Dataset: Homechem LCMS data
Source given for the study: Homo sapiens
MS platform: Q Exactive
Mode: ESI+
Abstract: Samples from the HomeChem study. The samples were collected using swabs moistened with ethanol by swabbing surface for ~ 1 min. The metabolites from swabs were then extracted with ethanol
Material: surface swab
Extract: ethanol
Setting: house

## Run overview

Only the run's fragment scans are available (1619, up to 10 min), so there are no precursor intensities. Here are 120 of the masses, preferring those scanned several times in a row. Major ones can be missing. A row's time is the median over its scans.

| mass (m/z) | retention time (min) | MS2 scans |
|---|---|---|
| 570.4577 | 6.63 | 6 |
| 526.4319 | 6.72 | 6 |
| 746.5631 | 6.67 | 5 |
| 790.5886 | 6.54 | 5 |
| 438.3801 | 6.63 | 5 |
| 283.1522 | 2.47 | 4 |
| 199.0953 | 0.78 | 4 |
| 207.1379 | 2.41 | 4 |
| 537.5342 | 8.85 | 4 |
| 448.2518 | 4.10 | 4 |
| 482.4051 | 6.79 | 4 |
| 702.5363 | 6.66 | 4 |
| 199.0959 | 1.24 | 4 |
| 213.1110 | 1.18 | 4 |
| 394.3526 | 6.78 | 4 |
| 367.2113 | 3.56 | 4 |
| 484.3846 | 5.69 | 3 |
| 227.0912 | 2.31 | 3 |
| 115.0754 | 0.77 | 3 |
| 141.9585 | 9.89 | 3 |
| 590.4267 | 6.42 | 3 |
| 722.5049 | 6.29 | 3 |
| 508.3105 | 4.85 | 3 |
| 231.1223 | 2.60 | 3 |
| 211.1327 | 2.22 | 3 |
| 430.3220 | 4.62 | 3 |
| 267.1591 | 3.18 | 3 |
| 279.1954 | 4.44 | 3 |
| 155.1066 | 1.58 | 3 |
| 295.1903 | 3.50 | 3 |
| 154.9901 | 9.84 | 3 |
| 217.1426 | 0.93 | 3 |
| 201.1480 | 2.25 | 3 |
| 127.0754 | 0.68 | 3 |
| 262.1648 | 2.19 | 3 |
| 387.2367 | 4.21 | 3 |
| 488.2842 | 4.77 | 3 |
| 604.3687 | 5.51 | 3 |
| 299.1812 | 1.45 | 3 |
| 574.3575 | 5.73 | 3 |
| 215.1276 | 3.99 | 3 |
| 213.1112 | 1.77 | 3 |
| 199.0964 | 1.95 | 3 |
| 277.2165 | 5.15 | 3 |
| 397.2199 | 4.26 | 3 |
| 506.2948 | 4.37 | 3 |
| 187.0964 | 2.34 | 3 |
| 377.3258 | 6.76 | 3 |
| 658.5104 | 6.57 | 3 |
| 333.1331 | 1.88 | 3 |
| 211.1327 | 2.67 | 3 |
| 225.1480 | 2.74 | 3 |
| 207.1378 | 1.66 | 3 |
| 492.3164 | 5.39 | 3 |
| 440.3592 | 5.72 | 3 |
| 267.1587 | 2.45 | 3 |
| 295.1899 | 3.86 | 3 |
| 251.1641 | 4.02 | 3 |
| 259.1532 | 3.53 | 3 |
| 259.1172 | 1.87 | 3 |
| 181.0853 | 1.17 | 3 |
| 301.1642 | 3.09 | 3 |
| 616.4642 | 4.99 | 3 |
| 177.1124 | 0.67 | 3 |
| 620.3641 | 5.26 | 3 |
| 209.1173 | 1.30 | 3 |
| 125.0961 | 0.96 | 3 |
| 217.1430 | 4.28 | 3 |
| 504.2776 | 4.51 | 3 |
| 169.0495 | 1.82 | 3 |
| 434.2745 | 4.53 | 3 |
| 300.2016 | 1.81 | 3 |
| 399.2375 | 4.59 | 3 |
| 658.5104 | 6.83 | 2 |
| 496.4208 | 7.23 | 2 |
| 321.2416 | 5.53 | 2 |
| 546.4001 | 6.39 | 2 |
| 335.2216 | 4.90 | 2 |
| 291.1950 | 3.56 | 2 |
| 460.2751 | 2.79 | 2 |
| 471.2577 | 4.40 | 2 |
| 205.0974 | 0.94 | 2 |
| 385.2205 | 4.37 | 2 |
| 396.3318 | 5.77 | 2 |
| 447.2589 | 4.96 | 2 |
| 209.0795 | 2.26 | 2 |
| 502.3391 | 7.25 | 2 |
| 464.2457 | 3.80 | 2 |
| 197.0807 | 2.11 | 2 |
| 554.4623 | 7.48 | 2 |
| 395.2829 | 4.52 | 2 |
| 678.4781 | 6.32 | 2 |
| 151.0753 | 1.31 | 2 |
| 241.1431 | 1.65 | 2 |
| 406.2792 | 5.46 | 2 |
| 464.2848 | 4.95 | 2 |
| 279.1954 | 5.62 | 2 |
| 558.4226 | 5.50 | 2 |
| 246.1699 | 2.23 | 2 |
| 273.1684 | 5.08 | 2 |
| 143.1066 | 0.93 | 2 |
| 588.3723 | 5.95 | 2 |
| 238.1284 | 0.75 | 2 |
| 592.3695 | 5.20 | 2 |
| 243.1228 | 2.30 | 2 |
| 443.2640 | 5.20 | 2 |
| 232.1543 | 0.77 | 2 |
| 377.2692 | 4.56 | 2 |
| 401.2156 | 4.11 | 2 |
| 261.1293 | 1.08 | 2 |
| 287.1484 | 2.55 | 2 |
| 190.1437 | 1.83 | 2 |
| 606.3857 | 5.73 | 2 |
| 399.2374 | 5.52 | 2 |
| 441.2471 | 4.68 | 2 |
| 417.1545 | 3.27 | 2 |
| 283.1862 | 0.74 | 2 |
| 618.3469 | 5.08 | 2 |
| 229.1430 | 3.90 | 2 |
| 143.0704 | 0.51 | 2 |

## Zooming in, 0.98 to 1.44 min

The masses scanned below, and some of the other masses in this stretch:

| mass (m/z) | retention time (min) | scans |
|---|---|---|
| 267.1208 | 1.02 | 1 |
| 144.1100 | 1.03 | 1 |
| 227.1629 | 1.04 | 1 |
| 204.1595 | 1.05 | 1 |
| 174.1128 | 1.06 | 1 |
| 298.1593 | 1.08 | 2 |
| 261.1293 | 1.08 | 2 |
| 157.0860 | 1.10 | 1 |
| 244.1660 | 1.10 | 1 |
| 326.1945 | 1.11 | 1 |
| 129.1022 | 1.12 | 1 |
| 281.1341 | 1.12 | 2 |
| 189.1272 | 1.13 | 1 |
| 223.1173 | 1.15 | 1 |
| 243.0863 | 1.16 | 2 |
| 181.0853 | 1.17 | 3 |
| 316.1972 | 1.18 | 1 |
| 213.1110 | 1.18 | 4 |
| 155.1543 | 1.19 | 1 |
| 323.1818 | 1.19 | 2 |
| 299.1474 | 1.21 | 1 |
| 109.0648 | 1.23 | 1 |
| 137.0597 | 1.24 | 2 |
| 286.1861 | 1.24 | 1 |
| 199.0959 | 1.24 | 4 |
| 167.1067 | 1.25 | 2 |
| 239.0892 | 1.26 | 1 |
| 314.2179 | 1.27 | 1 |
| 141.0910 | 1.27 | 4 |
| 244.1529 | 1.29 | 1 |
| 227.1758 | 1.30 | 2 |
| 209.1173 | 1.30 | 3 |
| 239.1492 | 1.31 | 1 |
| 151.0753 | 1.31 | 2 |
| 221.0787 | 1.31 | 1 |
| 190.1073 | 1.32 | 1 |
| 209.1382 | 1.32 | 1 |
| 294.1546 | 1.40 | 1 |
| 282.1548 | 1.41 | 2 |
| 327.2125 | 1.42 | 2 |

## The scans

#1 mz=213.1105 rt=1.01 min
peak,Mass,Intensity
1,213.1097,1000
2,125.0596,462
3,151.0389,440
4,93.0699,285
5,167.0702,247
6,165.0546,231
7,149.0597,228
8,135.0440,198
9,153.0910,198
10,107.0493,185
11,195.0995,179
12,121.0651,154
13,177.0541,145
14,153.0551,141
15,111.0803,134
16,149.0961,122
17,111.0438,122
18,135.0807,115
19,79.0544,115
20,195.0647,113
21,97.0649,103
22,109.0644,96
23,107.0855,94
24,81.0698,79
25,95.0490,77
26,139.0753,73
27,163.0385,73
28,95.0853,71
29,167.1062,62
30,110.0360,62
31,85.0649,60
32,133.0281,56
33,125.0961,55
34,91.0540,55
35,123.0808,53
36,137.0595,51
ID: Tentative composition C9H18NaO4+. A better scan would help confirm this.
Peak formulas, by exact mass:
79.0544 C6H7+
81.0698 C6H9+
85.0649 C5H9O+
91.0540 C7H7+
93.0699 C7H9+
95.0490 C6H7O+
95.0853 C7H11+
97.0649 C6H9O+
107.0493 C7H7O+
107.0855 C8H11+
109.0644 C7H9O+
111.0438 C6H7O2+
111.0803 C7H11O+
121.0651 C8H9O+
123.0808 C8H11O+
125.0596 C7H9O2+
125.0961 C8H13O+
135.0807 C9H11O+
139.0753 C8H11O2+
153.0910 C9H13O2+
195.0995 C9H16NaO3+
213.1097 precursor

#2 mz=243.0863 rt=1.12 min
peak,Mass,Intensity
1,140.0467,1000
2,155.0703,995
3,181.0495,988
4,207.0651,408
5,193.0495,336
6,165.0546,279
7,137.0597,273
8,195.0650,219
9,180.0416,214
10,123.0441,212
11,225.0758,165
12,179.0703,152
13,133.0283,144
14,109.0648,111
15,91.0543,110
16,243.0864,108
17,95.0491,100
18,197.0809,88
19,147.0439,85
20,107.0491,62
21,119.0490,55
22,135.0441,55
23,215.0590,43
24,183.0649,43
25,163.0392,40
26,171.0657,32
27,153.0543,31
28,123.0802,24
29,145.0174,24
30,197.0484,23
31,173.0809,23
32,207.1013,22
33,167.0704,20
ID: Ion C11H15O6+, likely [M+H]+ of C11H14O6; structure open.
Ranked candidates for C11H14O6 [M+H]+:
2,3-dihydroxy-1-(4-hydroxy-3,5-dimethoxyphenyl)propan-1-one, COc1cc(C(=O)C(O)CO)cc(OC)c1O: 0.48
methyl 2-hydroxy-2-(4-hydroxy-3,5-dimethoxyphenyl)acetate, COC(=O)C(O)c1cc(OC)c(O)c(OC)c1: 0.04
something else: 0.48
Peak formulas, by exact mass:
91.0543 C7H7+
95.0491 C6H7O+
107.0491 C7H7O+
109.0648 C7H9O+
119.0490 C8H7O+
123.0441 C7H7O2+
133.0283 C8H5O2+
135.0441 C8H7O2+
137.0597 C8H9O2+
140.0467 C7H8O3+•
147.0439 C9H7O2+
155.0703 C8H11O3+
165.0546 C9H9O3+
179.0703 C10H11O3+
180.0416 C9H8O4+•
181.0495 C9H9O4+
183.0649 C9H11O4+
193.0495 C10H9O4+
195.0650 C10H11O4+
197.0809 C10H13O4+
207.0651 C11H11O4+
225.0758 C11H13O5+
243.0864 precursor

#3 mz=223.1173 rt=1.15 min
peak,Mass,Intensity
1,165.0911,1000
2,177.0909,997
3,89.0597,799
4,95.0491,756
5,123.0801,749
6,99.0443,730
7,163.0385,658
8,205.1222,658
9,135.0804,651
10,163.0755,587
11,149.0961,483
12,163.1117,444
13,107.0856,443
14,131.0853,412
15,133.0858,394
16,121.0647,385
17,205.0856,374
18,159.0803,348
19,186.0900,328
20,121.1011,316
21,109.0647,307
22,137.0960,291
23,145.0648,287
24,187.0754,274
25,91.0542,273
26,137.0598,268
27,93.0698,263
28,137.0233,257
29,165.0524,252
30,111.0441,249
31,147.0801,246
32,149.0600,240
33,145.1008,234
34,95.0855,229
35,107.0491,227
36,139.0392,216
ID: The ion is C9H19O6+. A better scan would help confirm this.

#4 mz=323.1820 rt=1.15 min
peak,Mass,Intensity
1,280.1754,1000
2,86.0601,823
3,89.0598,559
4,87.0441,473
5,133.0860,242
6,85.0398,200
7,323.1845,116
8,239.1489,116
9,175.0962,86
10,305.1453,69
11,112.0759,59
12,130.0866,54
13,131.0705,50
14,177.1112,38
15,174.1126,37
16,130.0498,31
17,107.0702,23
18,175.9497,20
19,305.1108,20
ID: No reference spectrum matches. Formula candidates: C13H27N2O7+ 0.09. Mass differences fit HNCO to 280.1754. Fragments with one fitting formula: 133.0860 C6H13O3+, 131.0705 C6H11O3+, 130.0866 C6H12NO2+, 112.0759 C6H10NO+, 89.0598 C4H9O2+, 87.0441 C4H7O2+, 86.0601 C4H8NO+, 85.0398 C3H5N2O+. Commonly read as 133.0860 (polyethylene glycol unit), 89.0598 (polyethylene glycol unit), though other structures fit.

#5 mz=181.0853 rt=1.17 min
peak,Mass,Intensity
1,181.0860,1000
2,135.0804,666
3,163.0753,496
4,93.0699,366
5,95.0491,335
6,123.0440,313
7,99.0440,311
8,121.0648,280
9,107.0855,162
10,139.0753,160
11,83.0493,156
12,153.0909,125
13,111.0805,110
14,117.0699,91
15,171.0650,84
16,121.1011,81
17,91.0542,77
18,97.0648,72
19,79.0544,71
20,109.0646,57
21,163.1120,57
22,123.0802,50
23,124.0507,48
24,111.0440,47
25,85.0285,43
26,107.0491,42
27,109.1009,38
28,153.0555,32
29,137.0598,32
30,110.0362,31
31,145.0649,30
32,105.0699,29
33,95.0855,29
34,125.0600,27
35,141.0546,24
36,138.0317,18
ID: The ion is C10H13O3+.
Peak formulas, by exact mass:
79.0544 C6H7+
83.0493 C5H7O+
85.0285 C4H5O2+
91.0542 C7H7+
93.0699 C7H9+
95.0491 C6H7O+
95.0855 C7H11+
97.0648 C6H9O+
99.0440 C5H7O2+
105.0699 C8H9+
107.0491 C7H7O+
107.0855 C8H11+
109.0646 C7H9O+
109.1009 C8H13+
111.0440 C6H7O2+
111.0805 C7H11O+
117.0699 C9H9+
121.0648 C8H9O+
123.0440 C7H7O2+
123.0802 C8H11O+
125.0600 C7H9O2+
135.0804 C9H11O+
137.0598 C8H9O2+
139.0753 C8H11O2+
145.0649 C10H9O+
153.0555 C8H9O3+
153.0909 C9H13O2+
163.0753 C10H11O2+
181.0860 precursor

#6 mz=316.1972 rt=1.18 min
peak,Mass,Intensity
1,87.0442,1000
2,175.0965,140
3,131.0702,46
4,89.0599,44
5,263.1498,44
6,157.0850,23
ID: Tentative composition C12H30NO8+.
Peak formulas, by exact mass:
87.0442 C4H7O2+
89.0599 C4H9O2+
131.0702 C6H11O3+
263.1498 C12H23O6+

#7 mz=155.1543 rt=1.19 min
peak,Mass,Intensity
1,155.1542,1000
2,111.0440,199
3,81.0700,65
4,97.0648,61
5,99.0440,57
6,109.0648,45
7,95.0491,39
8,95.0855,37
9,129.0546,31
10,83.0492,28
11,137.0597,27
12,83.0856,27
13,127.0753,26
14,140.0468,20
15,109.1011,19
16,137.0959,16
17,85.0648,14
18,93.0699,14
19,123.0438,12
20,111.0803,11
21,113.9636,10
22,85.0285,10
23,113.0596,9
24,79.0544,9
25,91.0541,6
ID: Tentative composition C9H19N2+. This ion alone may not settle the call.

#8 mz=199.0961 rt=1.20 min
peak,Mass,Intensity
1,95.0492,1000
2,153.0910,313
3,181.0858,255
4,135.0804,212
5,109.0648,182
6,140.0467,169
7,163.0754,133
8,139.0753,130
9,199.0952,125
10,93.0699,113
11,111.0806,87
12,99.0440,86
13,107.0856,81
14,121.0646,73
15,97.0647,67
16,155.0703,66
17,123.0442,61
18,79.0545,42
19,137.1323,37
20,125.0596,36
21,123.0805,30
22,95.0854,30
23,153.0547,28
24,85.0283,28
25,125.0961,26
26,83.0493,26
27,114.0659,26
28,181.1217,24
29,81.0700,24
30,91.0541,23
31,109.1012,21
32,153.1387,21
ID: Ion C10H15O4+, likely [M+H]+ of C10H14O4; structure open.
Peak formulas, by exact mass:
79.0545 C6H7+
93.0699 C7H9+
95.0492 C6H7O+
97.0647 C6H9O+
99.0440 C5H7O2+
107.0856 C8H11+
109.0648 C7H9O+
111.0806 C7H11O+
121.0646 C8H9O+
123.0442 C7H7O2+
135.0804 C9H11O+
139.0753 C8H11O2+
140.0467 C7H8O3+•
153.0910 C9H13O2+
155.0703 C8H11O3+
163.0754 C10H11O2+
181.0858 C10H13O3+
199.0952 precursor

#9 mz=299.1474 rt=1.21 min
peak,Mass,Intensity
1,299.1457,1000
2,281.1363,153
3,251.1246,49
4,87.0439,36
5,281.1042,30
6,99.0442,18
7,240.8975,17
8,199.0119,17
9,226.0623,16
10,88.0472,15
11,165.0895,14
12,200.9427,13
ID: Tentative composition C13H24NaO6+. A better scan would help confirm this.
Peak formulas, by exact mass:
87.0439 C4H7O2+
99.0442 C5H7O2+
165.0895 C8H14NaO2+
251.1246 C12H20NaO4+
281.1363 C13H22NaO5+
299.1457 precursor

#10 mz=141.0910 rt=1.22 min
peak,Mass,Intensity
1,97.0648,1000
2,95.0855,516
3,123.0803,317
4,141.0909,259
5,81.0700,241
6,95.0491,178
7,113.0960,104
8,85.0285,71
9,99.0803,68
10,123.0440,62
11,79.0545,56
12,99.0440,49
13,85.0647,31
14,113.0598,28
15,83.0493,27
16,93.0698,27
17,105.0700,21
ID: The ion is C8H13O2+.
Ranked candidates:
3-(oxan-2-yl)propanoic acid, O=C(O)CCC1CCCCO1 as [M+H-H2O]+: 0.22
Dimedone, CC1(C)CC(=O)CC(=O)C1 as [M+H]+: 0.10
5-(1-hydroxy-2-methylpropyl)oxolan-2-one, CC(C)C(O)C1CCC(=O)O1 as [M+H-H2O]+: 0.06
something else: 0.62
Peak formulas, by exact mass:
79.0545 C6H7+
81.0700 C6H9+
85.0285 C4H5O2+
95.0491 C6H7O+
95.0855 C7H11+
97.0648 C6H9O+
99.0440 C5H7O2+
99.0803 C6H11O+
113.0960 C7H13O+
123.0803 C8H11O+
141.0909 precursor

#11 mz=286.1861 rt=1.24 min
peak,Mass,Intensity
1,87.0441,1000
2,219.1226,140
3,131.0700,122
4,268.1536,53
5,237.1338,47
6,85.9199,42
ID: Ion C11H28NO7+, likely [M+NH4]+ of C11H24O7; structure open.
Ranked candidates for C11H24O7 [M+NH4]+:
COC(O)COCCOCCOCCOCCO: 0.15
something else: 0.85
Peak formulas, by exact mass:
87.0441 C4H7O2+
131.0700 C6H11O3+
219.1226 C10H19O5+
237.1338 C10H21O6+

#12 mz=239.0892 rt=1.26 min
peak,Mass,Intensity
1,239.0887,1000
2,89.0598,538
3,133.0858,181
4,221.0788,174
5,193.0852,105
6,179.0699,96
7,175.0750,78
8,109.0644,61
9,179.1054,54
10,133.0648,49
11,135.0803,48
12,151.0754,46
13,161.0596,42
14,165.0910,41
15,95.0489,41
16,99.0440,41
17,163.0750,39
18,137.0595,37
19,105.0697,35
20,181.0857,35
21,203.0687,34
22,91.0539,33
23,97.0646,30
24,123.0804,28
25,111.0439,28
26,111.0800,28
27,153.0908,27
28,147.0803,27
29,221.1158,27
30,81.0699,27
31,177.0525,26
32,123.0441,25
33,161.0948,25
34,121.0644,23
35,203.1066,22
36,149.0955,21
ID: Ion C10H16NaO5+, likely [M+Na]+ of C10H16O5; structure open.
Peak formulas, by exact mass:
81.0699 C6H9+
89.0598 C4H9O2+
91.0539 C7H7+
95.0489 C6H7O+
97.0646 C6H9O+
99.0440 C5H7O2+
105.0697 C8H9+
109.0644 C7H9O+
111.0439 C6H7O2+
111.0800 C7H11O+
121.0644 C8H9O+
123.0441 C7H7O2+
123.0804 C8H11O+
133.0648 C9H9O+
133.0858 C6H13O3+
135.0803 C9H11O+
137.0595 C8H9O2+
147.0803 C10H11O+
151.0754 C9H11O2+
153.0908 C9H13O2+
161.0596 C10H9O2+
163.0750 C10H11O2+
165.0910 C10H13O2+
177.0525 C8H10NaO3+
179.0699 C10H11O3+
181.0857 C10H13O3+
221.0788 C10H14NaO4+
239.0887 precursor

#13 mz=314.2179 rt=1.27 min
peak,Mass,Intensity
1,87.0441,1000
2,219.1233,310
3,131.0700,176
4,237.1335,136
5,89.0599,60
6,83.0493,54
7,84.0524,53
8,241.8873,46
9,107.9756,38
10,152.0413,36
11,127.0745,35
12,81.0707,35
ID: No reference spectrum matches. No formula scored well. Fragments with one fitting formula: 89.0599 C4H9O2+, 87.0441 C4H7O2+, 83.0493 C5H7O+.

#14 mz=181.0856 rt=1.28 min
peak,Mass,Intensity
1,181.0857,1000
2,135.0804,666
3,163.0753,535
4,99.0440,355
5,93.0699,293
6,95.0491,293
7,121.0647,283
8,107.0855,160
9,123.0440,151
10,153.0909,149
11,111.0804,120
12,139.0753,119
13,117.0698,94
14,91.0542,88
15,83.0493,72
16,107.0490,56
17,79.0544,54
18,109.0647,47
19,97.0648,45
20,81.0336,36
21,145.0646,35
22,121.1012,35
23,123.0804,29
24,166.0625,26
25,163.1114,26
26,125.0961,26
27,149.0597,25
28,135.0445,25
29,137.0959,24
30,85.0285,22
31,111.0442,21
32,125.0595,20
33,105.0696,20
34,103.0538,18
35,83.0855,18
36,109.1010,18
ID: Elutes with scan 8, and together they fit one molecule, C10H14O4, as [M+H]+ there and [M+H-H2O]+ here. That would make the ion C10H13O3+.
Peak formulas, by exact mass:
79.0544 C6H7+
83.0493 C5H7O+
93.0699 C7H9+
95.0491 C6H7O+
97.0648 C6H9O+
107.0490 C7H7O+
107.0855 C8H11+
109.1010 C8H13+
111.0442 C6H7O2+
111.0804 C7H11O+
121.0647 C8H9O+
123.0440 C7H7O2+
123.0804 C8H11O+
125.0595 C7H9O2+
125.0961 C8H13O+
135.0445 C8H7O2+
135.0804 C9H11O+
139.0753 C8H11O2+
153.0909 C9H13O2+
163.0753 C10H11O2+
181.0857 precursor

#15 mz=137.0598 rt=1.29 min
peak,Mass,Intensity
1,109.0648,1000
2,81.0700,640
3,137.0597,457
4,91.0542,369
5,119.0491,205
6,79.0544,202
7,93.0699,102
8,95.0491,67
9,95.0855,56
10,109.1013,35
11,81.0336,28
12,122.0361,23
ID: The ion is C8H9O2+.
Peak formulas, by exact mass:
79.0544 C6H7+
81.0700 C6H9+
91.0542 C7H7+
93.0699 C7H9+
95.0491 C6H7O+
109.0648 C7H9O+
119.0491 C8H7O+
137.0597 precursor

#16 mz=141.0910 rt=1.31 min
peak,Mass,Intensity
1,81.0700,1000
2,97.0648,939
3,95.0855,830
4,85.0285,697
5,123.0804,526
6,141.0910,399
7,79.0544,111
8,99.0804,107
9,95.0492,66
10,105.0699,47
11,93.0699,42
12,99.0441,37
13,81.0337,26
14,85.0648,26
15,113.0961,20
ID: The ion is C8H13O2+.
Ranked candidates:
3-(oxan-2-yl)propanoic acid, O=C(O)CCC1CCCCO1 as [M+H-H2O]+: 0.11
Dimedone, CC1(C)CC(=O)CC(=O)C1 as [M+H]+: 0.10
5-(1-hydroxy-2-methylpropyl)oxolan-2-one, CC(C)C(O)C1CCC(=O)O1 as [M+H-H2O]+: 0.06
something else: 0.73
Peak formulas, by exact mass:
79.0544 C6H7+
81.0700 C6H9+
85.0285 C4H5O2+
93.0699 C7H9+
95.0492 C6H7O+
95.0855 C7H11+
97.0648 C6H9O+
99.0804 C6H11O+
105.0699 C8H9+
123.0804 C8H11O+
141.0910 precursor

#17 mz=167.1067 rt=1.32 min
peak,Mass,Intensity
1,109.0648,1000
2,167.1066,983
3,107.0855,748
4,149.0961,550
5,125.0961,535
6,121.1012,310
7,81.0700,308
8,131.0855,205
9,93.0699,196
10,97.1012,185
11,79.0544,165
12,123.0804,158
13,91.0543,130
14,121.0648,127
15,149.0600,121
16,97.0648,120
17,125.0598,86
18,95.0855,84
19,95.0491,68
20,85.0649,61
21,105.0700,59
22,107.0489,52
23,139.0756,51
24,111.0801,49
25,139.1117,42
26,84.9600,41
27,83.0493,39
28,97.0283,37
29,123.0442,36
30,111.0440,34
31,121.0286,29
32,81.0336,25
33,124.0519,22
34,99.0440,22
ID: The ion is C10H15O2+.
Peak formulas, by exact mass:
79.0544 C6H7+
81.0700 C6H9+
85.0649 C5H9O+
91.0543 C7H7+
93.0699 C7H9+
95.0491 C6H7O+
95.0855 C7H11+
97.0648 C6H9O+
97.1012 C7H13+
105.0700 C8H9+
107.0489 C7H7O+
107.0855 C8H11+
109.0648 C7H9O+
111.0801 C7H11O+
121.0648 C8H9O+
121.1012 C9H13+
123.0804 C8H11O+
125.0598 C7H9O2+
125.0961 C8H13O+
131.0855 C10H11+
139.0756 C8H11O2+
139.1117 C9H15O+
149.0961 C10H13O+
167.1066 precursor

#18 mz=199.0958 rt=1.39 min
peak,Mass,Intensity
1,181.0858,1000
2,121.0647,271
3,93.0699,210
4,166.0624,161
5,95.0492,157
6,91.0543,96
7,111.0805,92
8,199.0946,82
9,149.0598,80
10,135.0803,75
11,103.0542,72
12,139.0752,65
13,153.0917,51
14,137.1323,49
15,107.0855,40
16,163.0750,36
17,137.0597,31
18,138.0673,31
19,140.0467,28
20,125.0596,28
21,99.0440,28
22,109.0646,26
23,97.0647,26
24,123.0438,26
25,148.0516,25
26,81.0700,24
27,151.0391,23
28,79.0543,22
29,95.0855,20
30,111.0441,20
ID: Ion C10H15O4+, likely [M+H]+ of C10H14O4; structure open.
Peak formulas, by exact mass:
91.0543 C7H7+
93.0699 C7H9+
95.0492 C6H7O+
103.0542 C8H7+
107.0855 C8H11+
111.0805 C7H11O+
121.0647 C8H9O+
135.0803 C9H11O+
139.0752 C8H11O2+
149.0598 C9H9O2+
153.0917 C9H13O2+
166.0624 C9H10O3+•
181.0858 C10H13O3+
199.0946 precursor

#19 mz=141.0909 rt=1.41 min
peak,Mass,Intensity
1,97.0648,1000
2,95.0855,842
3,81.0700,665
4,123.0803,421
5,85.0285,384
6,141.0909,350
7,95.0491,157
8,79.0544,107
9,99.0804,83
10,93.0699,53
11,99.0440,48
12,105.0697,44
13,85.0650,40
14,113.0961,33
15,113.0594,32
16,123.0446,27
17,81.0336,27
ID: The ion is C8H13O2+.
Ranked candidates:
3-(oxan-2-yl)propanoic acid, O=C(O)CCC1CCCCO1 as [M+H-H2O]+: 0.11
Dimedone, CC1(C)CC(=O)CC(=O)C1 as [M+H]+: 0.10
5-(1-hydroxy-2-methylpropyl)oxolan-2-one, CC(C)C(O)C1CCC(=O)O1 as [M+H-H2O]+: 0.06
something else: 0.73
Peak formulas, by exact mass:
79.0544 C6H7+
81.0700 C6H9+
85.0285 C4H5O2+
93.0699 C7H9+
95.0491 C6H7O+
95.0855 C7H11+
97.0648 C6H9O+
99.0440 C5H7O2+
99.0804 C6H11O+
105.0697 C8H9+
123.0803 C8H11O+
141.0909 precursor

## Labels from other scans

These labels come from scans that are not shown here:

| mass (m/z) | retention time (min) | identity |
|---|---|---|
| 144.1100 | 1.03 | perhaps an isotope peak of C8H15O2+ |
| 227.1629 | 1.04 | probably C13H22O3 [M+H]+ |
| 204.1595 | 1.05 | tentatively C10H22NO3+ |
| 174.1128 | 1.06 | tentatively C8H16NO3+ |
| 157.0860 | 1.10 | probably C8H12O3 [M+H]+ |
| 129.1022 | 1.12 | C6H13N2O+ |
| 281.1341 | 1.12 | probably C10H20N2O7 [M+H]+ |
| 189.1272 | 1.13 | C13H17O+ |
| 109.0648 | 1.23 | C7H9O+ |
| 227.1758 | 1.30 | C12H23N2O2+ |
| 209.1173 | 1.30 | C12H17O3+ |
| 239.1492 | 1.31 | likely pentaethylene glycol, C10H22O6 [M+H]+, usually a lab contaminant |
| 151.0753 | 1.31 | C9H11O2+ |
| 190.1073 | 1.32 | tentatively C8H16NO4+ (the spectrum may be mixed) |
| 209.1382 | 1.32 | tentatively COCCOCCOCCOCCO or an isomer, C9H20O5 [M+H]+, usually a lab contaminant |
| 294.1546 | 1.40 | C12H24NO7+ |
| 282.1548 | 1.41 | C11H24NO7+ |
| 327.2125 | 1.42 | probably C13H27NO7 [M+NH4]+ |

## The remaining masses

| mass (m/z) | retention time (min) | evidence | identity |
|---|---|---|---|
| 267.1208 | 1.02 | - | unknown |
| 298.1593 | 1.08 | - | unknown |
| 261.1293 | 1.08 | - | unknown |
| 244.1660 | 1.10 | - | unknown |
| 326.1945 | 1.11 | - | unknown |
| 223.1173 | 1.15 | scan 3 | probably C9H19O6+ |
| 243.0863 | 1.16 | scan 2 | probably C11H14O6 [M+H]+ |
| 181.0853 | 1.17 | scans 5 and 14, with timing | probably [M+H-H2O]+ of the molecule that gives 199.0959 (C10H14O4) |
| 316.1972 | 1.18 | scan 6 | tentatively C12H30NO8+ |
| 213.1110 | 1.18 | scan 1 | tentatively C9H18NaO4+ |
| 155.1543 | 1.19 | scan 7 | tentatively C9H19N2+ |
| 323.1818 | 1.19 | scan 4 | unknown |
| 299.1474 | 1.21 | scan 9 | tentatively C13H24NaO6+ |
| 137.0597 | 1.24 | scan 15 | C8H9O2+ |
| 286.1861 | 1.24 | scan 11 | probably C11H24O7 [M+NH4]+ |
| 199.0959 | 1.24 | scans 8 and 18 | probably C10H14O4 [M+H]+ |
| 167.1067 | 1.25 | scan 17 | C10H15O2+ |
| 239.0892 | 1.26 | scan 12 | probably C10H16O5 [M+Na]+ |
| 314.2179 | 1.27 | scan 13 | unknown |
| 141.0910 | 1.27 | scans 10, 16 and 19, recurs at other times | C8H13O2+ (perhaps background, or a peak's tail) |
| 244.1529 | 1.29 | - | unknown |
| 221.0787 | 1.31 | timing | probably [M+Na]+ of the molecule that gives 199.0959 (C10H14O4) |

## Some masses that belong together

- At 1.24 min, 3 masses probably come from one molecule, C10H14O4: 199.0959 [M+H]+, 221.0787 [M+Na]+ and 181.0853 [M+H-H2O]+.